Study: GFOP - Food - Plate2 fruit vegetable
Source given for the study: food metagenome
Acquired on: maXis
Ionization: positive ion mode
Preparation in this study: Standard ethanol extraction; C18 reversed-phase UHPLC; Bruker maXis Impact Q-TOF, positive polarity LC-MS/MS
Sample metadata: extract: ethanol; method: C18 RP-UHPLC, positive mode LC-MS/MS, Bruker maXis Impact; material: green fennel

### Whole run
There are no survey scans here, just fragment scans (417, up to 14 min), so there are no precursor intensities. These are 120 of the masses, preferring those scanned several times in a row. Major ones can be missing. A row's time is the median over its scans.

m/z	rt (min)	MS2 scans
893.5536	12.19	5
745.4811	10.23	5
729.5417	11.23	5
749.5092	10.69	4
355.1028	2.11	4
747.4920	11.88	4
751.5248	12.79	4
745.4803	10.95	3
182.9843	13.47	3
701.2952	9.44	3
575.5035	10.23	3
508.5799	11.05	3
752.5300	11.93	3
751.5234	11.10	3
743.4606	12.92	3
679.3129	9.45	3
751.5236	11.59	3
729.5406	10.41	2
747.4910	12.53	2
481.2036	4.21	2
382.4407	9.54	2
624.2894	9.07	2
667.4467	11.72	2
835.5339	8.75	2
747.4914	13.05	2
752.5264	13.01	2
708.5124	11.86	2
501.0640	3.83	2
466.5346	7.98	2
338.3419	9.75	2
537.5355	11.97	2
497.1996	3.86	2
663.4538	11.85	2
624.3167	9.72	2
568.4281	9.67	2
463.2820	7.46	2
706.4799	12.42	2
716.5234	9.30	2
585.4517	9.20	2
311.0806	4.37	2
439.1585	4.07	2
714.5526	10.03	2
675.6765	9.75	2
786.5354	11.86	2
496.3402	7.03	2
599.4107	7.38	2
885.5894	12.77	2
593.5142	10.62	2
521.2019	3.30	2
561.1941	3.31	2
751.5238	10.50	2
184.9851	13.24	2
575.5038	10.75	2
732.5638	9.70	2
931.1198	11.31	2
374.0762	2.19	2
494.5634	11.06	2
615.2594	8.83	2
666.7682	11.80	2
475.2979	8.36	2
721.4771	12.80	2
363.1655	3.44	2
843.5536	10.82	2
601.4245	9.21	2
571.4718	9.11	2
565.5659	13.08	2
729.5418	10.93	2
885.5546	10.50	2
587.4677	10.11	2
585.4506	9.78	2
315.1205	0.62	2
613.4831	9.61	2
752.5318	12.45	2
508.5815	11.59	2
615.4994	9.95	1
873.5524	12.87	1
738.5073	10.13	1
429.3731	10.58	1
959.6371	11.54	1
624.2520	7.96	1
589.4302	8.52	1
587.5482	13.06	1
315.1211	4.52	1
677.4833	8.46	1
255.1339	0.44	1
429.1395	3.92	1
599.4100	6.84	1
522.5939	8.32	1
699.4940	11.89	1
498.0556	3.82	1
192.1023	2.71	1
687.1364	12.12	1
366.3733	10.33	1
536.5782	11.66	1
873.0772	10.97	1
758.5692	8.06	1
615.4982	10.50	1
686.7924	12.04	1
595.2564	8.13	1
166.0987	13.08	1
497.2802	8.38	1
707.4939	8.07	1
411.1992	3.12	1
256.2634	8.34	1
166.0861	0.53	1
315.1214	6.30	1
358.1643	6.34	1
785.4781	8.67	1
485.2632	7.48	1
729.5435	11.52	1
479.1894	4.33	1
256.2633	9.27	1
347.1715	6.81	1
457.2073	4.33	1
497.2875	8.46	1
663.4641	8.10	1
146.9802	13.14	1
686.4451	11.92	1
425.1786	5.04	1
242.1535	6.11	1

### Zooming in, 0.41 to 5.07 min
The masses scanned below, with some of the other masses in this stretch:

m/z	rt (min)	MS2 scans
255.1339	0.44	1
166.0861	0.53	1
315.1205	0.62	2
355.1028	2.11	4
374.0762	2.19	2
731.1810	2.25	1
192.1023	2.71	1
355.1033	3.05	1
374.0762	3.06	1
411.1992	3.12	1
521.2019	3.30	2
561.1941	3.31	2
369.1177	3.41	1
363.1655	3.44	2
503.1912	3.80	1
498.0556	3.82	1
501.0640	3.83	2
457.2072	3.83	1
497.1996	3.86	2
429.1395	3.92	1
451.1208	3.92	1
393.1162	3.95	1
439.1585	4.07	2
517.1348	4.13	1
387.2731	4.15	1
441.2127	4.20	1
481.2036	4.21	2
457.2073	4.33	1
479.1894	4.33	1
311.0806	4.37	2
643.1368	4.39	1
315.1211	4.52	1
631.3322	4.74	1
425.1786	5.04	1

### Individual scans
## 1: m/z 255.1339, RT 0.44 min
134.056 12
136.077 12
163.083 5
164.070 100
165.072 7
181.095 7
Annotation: The ion is C12H19N2O4+. Confidence 0.97.

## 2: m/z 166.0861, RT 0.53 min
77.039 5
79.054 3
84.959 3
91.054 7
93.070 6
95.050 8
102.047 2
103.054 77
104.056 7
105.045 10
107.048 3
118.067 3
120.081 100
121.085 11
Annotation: Neutral losses: CH2O2 (formic acid (or H2O + CO)) to 120.081, C2H5NO2 (glycine) to 91.054. Marker ions: 120.081 phenylalanine immonium, 91.054 benzyl/tropylium. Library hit: Phenylalanine; C9H11NO2; [M+H]+; O=C(O)C(N)Cc1ccccc1. Compound class: Carboxylic acids and derivatives.

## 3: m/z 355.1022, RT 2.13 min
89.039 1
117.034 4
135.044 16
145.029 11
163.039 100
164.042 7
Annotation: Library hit: Chlorogenic Acid; C16H18O9; [M+H]+; C1(O)C(O)CC(O)(C(=O)O)CC1OC(=O)C=Cc1ccc(O)c(O)c1. Ambiguous: Cryptochlorogenic acid (O=C(C=Cc1ccc(O)c(O)c1)OC1C(O)CC(O)(C(=O)O)CC1O) fits too. (Organic oxygen compounds > Organooxygen compounds)

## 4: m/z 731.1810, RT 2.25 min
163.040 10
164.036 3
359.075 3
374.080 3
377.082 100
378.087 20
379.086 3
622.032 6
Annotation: The ion is C32H36NaO18+. Confidence 1.00. Likely class: Organooxygen compounds.

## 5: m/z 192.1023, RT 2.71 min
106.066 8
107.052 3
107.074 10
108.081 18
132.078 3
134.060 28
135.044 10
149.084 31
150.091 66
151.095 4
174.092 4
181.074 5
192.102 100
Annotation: The ion is C11H14NO2+. Confidence 1.00.

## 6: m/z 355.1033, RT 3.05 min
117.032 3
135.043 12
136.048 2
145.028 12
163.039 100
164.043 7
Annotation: C16H18O9, seen as [M+H]+. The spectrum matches Chlorogenic Acid, O=C(C=Cc1ccc(O)c(O)c1)OC1CC(O)(C(=O)O)CC(O)C1O (MSI level 2). Alternative with the same formula: Cryptochlorogenic acid (O=C(C=Cc1ccc(O)c(O)c1)OC1C(O)CC(O)(C(=O)O)CC1O). Class: Organooxygen compounds.

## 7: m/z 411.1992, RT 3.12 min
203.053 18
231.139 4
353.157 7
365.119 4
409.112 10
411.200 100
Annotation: Fragments: 353.157 C16H26NaO7+, 203.053 C6H12NaO6+. C19H32NaO8+; most likely C19H32O8 as [M+Na]+. No structure assigned. Confidence 0.98.
Ranked candidates for C19H32O8 [M+Na]+: Rehmaionoside C, CC(=O)C=CC1(O)C(C)(C)CCCC1(C)OC1OC(CO)C(O)C(O)C1O, p=0.05; Dihydroroseoside, CC(C=CC1(O)C(C)CC(=O)CC1(C)C)OC1OC(CO)C(O)C(O)C1O, p=0.04; CC(=O)CC(O)C1=C(C)CC(OC2OC(CO)C(O)C(O)C2O)CC1(C)C (in silico), p=0.04; none of these, p=0.87

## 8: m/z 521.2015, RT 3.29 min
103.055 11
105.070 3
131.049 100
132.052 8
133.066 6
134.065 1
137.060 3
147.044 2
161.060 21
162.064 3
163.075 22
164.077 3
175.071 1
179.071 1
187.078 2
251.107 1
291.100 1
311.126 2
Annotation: The ion is C26H33O11+. Confidence 1.00.

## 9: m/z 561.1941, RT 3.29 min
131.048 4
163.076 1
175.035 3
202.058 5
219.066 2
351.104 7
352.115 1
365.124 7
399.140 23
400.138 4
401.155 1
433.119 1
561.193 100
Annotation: C26H34NaO12+; most likely C26H34O12 as [M+Na]+. No structure assigned. Confidence 0.99. Likely class: Lignan glycosides.
Ranked candidates for C26H34O12 [M+Na]+: Citrusin A, COc1cc(C=CCO)ccc1OC(CO)C(O)c1ccc(OC2OC(CO)C(O)C(O)C2O)c(OC)c1, p=0.45; COc1cc(C(O)C(COC2OC(CO)C(O)C(O)C2O)Oc2ccc(C=CCO)cc2OC)ccc1O, p=0.04; COc1ccc(C=CCO)cc1OC(CO)C(O)c1ccc(OC2OC(CO)C(O)C(O)C2O)c(OC)c1, p=0.03; none of these, p=0.48

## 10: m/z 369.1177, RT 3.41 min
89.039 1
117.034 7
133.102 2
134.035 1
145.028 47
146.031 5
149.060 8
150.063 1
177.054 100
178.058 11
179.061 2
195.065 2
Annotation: Tentatively 3-O-Feruloylquinic acid, COc1cc(C=CC(=O)OC2CC(O)(C(=O)O)CC(O)C2O)ccc1O (C17H20O9, [M+H]+). Confidence 0.68.
Ranked candidates for C17H20O9 [M+H]+: 3-O-Feruloylquinic acid, COc1cc(C=CC(=O)OC2CC(O)(C(=O)O)CC(O)C2O)ccc1O, p=0.68; COc1ccc(C=CC(=O)OC2CC(O)(C(=O)O)CC(O)C2O)cc1O, p=0.08; 4-Feruloylquinic acid, COc1cc(C=CC(=O)OC2C(O)CC(O)(C(=O)O)CC2O)ccc1O, p=0.04; none of these, p=0.20

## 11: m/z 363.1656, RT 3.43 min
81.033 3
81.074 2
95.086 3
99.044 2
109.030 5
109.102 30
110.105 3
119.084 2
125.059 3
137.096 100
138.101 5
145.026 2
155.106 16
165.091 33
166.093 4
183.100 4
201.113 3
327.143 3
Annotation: The ion is C16H27O9+. Confidence 0.98.

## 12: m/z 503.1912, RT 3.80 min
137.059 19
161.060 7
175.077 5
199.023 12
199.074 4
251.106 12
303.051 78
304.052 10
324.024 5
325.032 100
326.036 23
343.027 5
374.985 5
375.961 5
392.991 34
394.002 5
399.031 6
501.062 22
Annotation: The ion is C26H31O10+. A better scan would help confirm this. Much of the strong signal is not assigned to this ion.

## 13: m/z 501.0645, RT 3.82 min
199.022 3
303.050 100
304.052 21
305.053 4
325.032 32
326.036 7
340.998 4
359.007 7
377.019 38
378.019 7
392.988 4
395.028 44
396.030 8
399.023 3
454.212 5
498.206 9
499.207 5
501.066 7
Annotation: Mass differences fit C6H8O6 to 325.032. Fragments: 325.032 C15H10NaO7+, 303.050 C15H11O7+. [M+Na]+ of C21H18O13; a weak lead is Quercetin-3-O-glucuronide, O=C(O)C1OC(Oc2c(-c3ccc(O)c(O)c3)oc3cc(O)cc(O)c3c2=O)C(O)C(O)C1O or something close to it. Confidence 0.62. Likely class: Flavonoids.
Ranked candidates for C21H18O13 [M+Na]+: Quercetin-3-O-glucuronide, O=C(O)C1OC(Oc2c(-c3ccc(O)c(O)c3)oc3cc(O)cc(O)c3c2=O)C(O)C(O)C1O, p=0.29; Hypolaetin 8-glucuronide, O=C(O)C1OC(Oc2c(O)cc(O)c3c(=O)cc(-c4ccc(O)c(O)c4)oc23)C(O)C(O)C1O, p=0.07; O=C(O)C1OC(Oc2cc3oc(-c4ccc(O)c(O)c4)cc(=O)c3c(O)c2O)C(O)C(O)C1O, p=0.05; none of these, p=0.59

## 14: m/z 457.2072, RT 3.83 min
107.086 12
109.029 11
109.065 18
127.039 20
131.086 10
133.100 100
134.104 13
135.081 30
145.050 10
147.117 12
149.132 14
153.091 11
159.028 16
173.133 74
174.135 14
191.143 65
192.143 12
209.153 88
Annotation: The ion is C22H33O10+. Confidence 0.99.

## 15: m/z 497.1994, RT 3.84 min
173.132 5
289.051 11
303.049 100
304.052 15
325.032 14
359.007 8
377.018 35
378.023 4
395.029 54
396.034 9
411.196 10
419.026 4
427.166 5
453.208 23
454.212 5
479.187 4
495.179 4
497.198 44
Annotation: Mass differences fit CO2 to 453.208. Best ion formula, uncertain: C22H34NaO11+. A better scan would help confirm this. Much of the strong signal is not assigned to this ion.

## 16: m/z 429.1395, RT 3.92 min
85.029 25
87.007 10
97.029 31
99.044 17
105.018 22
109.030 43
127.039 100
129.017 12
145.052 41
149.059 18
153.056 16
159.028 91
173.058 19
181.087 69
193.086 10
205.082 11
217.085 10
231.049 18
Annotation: C19H25O11+; most likely C19H24O11 as [M+H]+. No structure assigned. Confidence 0.99.

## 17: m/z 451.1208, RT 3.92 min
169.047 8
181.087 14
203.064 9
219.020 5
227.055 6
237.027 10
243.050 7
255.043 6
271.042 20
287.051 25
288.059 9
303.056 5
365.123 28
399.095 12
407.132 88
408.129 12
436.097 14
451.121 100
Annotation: Elutes with scan 16, and together they fit one molecule, C19H24O11, as [M+H]+ there and [M+Na]+ here. So this ion is probably C19H24NaO11+.

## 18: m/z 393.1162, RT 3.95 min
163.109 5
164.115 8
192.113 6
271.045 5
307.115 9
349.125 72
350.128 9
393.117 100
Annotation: C17H22NaO9+; most likely C17H22O9 as [M+Na]+. No structure assigned. Confidence 0.95.

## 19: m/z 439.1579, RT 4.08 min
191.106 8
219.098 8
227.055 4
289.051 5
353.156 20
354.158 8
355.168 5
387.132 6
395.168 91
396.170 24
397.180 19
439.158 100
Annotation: Mass differences fit CO2 to 395.168, C3H2O3 to 353.156. C19H28NaO10+; most likely C19H28O10 as [M+Na]+. No structure assigned. Confidence 0.77.

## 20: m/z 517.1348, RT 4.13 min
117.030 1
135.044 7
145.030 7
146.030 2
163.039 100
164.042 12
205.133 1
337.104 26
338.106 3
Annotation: C25H24O12, seen as [M+H]+. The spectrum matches Cynarin, O=C(C=Cc1ccc(O)c(O)c1)OC1CC(OC(=O)C=Cc2ccc(O)c(O)c2)(C(=O)O)CC(O)C1O (MSI level 2). The isomer 3,4-di-O-caffeoylquinic acid (O=C(C=Cc1ccc(O)c(O)c1)OC1CC(O)(C(=O)O)CC(O)C1OC(=O)C=Cc1ccc(O)c(O)c1) fits about as well. Compound class: Organic oxygen compounds > Organooxygen compounds.

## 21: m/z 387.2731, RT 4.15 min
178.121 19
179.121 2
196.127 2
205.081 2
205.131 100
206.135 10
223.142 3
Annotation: The ion is C20H36N4NaO2+. Confidence 0.98.

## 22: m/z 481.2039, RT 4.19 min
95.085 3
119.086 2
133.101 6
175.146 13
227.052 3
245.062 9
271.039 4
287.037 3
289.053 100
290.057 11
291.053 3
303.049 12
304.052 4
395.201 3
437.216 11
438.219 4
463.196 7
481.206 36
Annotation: Assigned ions: 437.216 C21H34NaO8+, 289.053 C9H14NaO9+. C22H34NaO10+; most likely C22H34O10 as [M+Na]+. No structure assigned. Confidence 0.95.

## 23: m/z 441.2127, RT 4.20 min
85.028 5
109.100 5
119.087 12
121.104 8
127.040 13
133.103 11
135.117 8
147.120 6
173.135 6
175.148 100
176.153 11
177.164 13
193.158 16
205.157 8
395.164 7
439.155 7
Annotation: Best ion formula, uncertain: C22H33O9+. Another ion of the same compound would help confirm this. Confidence 0.86.

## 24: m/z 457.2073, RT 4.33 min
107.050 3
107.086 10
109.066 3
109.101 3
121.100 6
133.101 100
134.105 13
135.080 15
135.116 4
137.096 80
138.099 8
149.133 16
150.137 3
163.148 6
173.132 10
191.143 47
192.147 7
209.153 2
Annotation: The ion is C22H33O10+. Confidence 0.98. Likely class: Fatty Acyls.

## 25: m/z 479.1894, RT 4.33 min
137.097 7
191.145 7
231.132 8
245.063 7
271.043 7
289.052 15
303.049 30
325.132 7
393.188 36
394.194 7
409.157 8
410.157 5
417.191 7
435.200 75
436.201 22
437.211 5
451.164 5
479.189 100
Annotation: Mass differences fit CO2 to 435.200, C3H2O3 to 393.188. C22H32NaO10+; most likely C22H32O10 as [M+Na]+. No structure assigned. Another ion of the same compound would help confirm this. Confidence 0.90.

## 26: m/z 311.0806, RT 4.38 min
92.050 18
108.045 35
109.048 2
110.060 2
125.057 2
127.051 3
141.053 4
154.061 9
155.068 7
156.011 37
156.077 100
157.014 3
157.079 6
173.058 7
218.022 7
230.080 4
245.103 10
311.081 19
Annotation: [M+H]+ of C12H14N4O4S, probably Sulfadimethoxine, COc1cc(NS(=O)(=O)c2ccc(N)cc2)nc(OC)n1. Confidence 0.79. Likely class: Benzene and substituted derivatives.
Ranked candidates for C12H14N4O4S [M+H]+: Sulfadimethoxine, COc1cc(NS(=O)(=O)c2ccc(N)cc2)nc(OC)n1, p=0.79; sulphamoprine, COc1cc(OC)nc(NS(=O)(=O)c2ccc(N)cc2)n1, p=0.09; Sulfadoxine, COc1ncnc(NS(=O)(=O)c2ccc(N)cc2)c1OC, p=0.05; none of these, p=0.07

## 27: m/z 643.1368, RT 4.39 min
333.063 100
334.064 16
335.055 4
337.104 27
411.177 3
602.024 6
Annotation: Comes out with scan 26, and together they fit one molecule, C12H14N4O4S, as [M+H]+ there and [2M+Na]+ here. So this ion is probably C24H28N8NaO8S2+.

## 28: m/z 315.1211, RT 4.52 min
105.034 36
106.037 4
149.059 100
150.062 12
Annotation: Fragment formulas: 149.059 C9H9O2+, 105.034 C7H5O+. Likely Diethylene glycol dibenzoate, O=C(OCCOCCOC(=O)c1ccccc1)c1ccccc1 or a close isomer (C18H18O5, [M+H]+). Confidence 0.89.
Ranked candidates for C18H18O5 [M+H]+: Diethylene glycol dibenzoate, O=C(OCCOCCOC(=O)c1ccccc1)c1ccccc1, p=0.42; none of these, p=0.58

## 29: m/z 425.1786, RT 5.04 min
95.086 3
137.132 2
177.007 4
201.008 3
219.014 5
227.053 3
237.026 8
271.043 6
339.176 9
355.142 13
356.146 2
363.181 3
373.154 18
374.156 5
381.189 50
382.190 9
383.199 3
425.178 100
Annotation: Mass differences fit CO2 to 381.189. C19H30NaO9+; most likely C19H30O9 as [M+Na]+. No structure assigned. A better scan would help confirm this. Confidence 0.90.
Ranked candidates for C19H30O9 [M+Na]+: C=CC(C)(CCC=C(C)C)OC1OC(COC(=O)CC(=O)O)C(O)C(O)C1O, p=0.44; CC(C)=CCCC(C)=CCOC1OC(COC(=O)CC(=O)O)C(O)C(O)C1O, p=0.16; none of these, p=0.40

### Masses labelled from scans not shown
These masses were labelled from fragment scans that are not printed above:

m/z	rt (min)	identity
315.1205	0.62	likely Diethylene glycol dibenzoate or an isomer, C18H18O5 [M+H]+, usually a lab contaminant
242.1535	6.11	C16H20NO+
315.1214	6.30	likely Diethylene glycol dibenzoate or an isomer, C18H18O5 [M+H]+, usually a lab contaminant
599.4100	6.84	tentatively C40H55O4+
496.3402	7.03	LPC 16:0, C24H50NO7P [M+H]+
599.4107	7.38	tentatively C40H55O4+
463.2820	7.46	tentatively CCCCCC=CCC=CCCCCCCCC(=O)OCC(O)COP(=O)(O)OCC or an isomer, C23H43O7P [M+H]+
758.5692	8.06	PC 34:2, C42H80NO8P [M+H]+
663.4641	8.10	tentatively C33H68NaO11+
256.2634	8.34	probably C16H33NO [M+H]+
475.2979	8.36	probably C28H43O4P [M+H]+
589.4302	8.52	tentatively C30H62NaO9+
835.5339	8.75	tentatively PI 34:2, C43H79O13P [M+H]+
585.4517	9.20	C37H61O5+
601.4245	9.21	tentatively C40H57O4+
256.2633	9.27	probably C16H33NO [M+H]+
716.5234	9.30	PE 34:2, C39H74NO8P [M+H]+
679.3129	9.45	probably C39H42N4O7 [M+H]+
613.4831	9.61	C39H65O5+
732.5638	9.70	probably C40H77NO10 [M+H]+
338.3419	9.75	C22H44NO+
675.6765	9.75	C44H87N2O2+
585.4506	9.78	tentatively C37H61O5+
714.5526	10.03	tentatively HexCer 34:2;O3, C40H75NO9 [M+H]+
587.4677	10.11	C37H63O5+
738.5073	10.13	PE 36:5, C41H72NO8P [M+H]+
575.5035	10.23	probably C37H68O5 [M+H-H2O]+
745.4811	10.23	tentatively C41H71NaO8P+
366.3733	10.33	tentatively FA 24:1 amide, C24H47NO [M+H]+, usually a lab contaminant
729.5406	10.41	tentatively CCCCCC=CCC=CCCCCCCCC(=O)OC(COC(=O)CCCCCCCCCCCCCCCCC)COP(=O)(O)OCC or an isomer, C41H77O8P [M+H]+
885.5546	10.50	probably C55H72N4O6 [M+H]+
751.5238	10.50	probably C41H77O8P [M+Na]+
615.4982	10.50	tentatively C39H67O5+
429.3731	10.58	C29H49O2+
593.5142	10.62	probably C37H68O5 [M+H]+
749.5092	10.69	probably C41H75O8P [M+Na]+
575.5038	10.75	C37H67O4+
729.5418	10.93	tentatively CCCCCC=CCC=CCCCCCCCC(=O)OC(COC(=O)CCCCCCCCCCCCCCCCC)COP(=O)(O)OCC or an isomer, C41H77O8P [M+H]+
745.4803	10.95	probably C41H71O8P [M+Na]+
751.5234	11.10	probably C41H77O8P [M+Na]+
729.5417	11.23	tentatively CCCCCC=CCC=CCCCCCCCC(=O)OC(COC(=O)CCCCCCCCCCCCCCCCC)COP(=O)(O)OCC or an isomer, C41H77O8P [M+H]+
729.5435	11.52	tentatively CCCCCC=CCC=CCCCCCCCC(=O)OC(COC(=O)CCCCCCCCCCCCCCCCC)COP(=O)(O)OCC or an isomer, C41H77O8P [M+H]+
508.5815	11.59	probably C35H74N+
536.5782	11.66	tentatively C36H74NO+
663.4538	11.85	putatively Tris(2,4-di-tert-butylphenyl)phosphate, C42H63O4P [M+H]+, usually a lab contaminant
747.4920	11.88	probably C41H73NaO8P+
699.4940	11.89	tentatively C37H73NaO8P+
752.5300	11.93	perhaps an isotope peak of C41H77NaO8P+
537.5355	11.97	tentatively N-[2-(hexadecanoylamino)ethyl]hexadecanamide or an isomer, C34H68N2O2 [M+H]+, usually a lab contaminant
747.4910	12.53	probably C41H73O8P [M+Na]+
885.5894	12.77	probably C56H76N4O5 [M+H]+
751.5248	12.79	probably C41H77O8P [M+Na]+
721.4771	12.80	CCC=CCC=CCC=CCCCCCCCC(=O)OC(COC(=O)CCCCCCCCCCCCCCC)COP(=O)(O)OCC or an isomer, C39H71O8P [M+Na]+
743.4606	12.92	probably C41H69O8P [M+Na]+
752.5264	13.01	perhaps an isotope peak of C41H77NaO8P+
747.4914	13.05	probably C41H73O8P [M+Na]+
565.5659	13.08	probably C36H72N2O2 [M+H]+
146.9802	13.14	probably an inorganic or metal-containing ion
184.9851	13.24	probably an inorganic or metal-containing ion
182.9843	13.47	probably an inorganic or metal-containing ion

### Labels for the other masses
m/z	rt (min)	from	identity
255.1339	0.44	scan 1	C12H19N2O4+
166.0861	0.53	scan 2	putatively Phenylalanine, C9H11NO2 [M+H]+
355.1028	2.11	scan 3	putatively Chlorogenic Acid or an isomer, C16H18O9 [M+H]+
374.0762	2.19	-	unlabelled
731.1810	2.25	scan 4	C32H36NaO18+
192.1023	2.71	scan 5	C11H14NO2+
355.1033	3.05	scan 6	putatively Chlorogenic Acid or an isomer, C16H18O9 [M+H]+
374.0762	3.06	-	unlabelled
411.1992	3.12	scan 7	probably C19H32O8 [M+Na]+
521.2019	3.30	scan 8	C26H33O11+
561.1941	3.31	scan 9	probably C26H34O12 [M+Na]+
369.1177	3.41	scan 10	tentatively 3-O-Feruloylquinic acid, C17H20O9 [M+H]+
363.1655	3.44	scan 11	C16H27O9+
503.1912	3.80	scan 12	probably C26H31O10+ (the spectrum may be mixed)
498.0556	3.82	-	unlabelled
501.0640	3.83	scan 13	tentatively Quercetin-3-O-glucuronide or an isomer, C21H18O13 [M+Na]+
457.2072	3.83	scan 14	C22H33O10+
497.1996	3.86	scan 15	tentatively C22H34NaO11+ (the spectrum may be mixed)
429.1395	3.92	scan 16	probably C19H24O11 [M+H]+
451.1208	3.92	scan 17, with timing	probably [M+Na]+ of the molecule that gives 429.1395 (C19H24O11)
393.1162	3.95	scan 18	probably C17H22O9 [M+Na]+
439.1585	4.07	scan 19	probably C19H28O10 [M+Na]+
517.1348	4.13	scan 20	putatively Cynarin or an isomer, C25H24O12 [M+H]+
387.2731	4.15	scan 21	C20H36N4NaO2+
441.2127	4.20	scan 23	tentatively C22H33O9+
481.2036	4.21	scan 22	probably C22H34O10 [M+Na]+
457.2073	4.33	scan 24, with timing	probably [M+H]+ of the molecule that gives 479.1894 (C22H32O10)
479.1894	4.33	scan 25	probably C22H32O10 [M+Na]+
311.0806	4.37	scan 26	likely Sulfadimethoxine, C12H14N4O4S [M+H]+, often an added standard
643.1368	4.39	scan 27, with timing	probably [2M+Na]+ of the molecule that gives 311.0806 (likely Sulfadimethoxine), often an added standard
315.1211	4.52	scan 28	likely Diethylene glycol dibenzoate or an isomer, C18H18O5 [M+H]+, usually a lab contaminant
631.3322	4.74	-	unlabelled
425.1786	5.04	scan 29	probably C19H30O9 [M+Na]+
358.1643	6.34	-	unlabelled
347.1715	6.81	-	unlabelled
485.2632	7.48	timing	probably [M+Na]+ of the molecule that gives 463.2820 (tentatively CCCCCC=CCC=CCCCCCCCC(=O)OCC(O)COP(=O)(O)OCC or an isomer)
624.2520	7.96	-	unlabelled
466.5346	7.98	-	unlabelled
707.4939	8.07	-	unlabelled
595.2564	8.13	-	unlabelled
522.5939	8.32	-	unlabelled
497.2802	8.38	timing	probably [M+Na]+ of the molecule that gives 475.2979 (C28H43O4P)
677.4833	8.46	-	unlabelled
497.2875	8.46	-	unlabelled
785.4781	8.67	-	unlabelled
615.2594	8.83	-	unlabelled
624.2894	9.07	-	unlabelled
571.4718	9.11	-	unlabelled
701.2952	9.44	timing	probably [M+Na]+ of the molecule that gives 679.3129 (C39H42N4O7)
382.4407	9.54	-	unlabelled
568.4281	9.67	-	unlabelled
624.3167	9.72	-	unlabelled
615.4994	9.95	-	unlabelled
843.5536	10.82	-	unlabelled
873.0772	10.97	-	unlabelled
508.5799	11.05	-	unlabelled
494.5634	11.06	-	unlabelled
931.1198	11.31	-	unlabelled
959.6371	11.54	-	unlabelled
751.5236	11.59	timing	probably [M+Na]+ of the molecule that gives 729.5435 (C41H77O8P)
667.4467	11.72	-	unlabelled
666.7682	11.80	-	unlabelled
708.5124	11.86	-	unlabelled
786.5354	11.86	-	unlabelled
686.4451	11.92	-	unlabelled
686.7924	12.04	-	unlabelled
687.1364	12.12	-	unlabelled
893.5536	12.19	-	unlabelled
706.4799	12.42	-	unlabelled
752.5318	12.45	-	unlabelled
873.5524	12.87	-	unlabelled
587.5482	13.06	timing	probably [M+Na]+ of the molecule that gives 565.5659 (C36H72N2O2)
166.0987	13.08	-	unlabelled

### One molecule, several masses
- At 3.92 min, 2 masses probably come from one molecule, C19H24O11: 429.1395 [M+H]+ and 451.1208 [M+Na]+.
- At 4.33 min, 2 masses probably come from one molecule, C22H32O10: 479.1894 [M+Na]+ and 457.2073 [M+H]+.
- At 4.37 min, 2 masses probably come from one molecule, likely Sulfadimethoxine (C12H14N4O4S), often an added standard: 311.0806 [M+H]+ and 643.1368 [2M+Na]+.
- At 7.46 min, 2 masses probably come from one molecule, tentatively CCCCCC=CCC=CCCCCCCCC(=O)OCC(O)COP(=O)(O)OCC or an isomer (C23H43O7P): 463.2820 [M+H]+ and 485.2632 [M+Na]+.
- At 8.36 min, 2 masses probably come from one molecule, C28H43O4P: 475.2979 [M+H]+ and 497.2802 [M+Na]+.
- At 9.45 min, 2 masses probably come from one molecule, C39H42N4O7: 679.3129 [M+H]+ and 701.2952 [M+Na]+.
- At 11.52 min, 2 masses probably come from one molecule, tentatively CCCCCC=CCC=CCCCCCCCC(=O)OC(COC(=O)CCCCCCCCCCCCCCCCC)COP(=O)(O)OCC or an isomer (C41H77O8P): 729.5435 [M+H]+ and 751.5236 [M+Na]+.
- At 13.08 min, 2 masses probably come from one molecule, C36H72N2O2: 565.5659 [M+H]+ and 587.5482 [M+Na]+.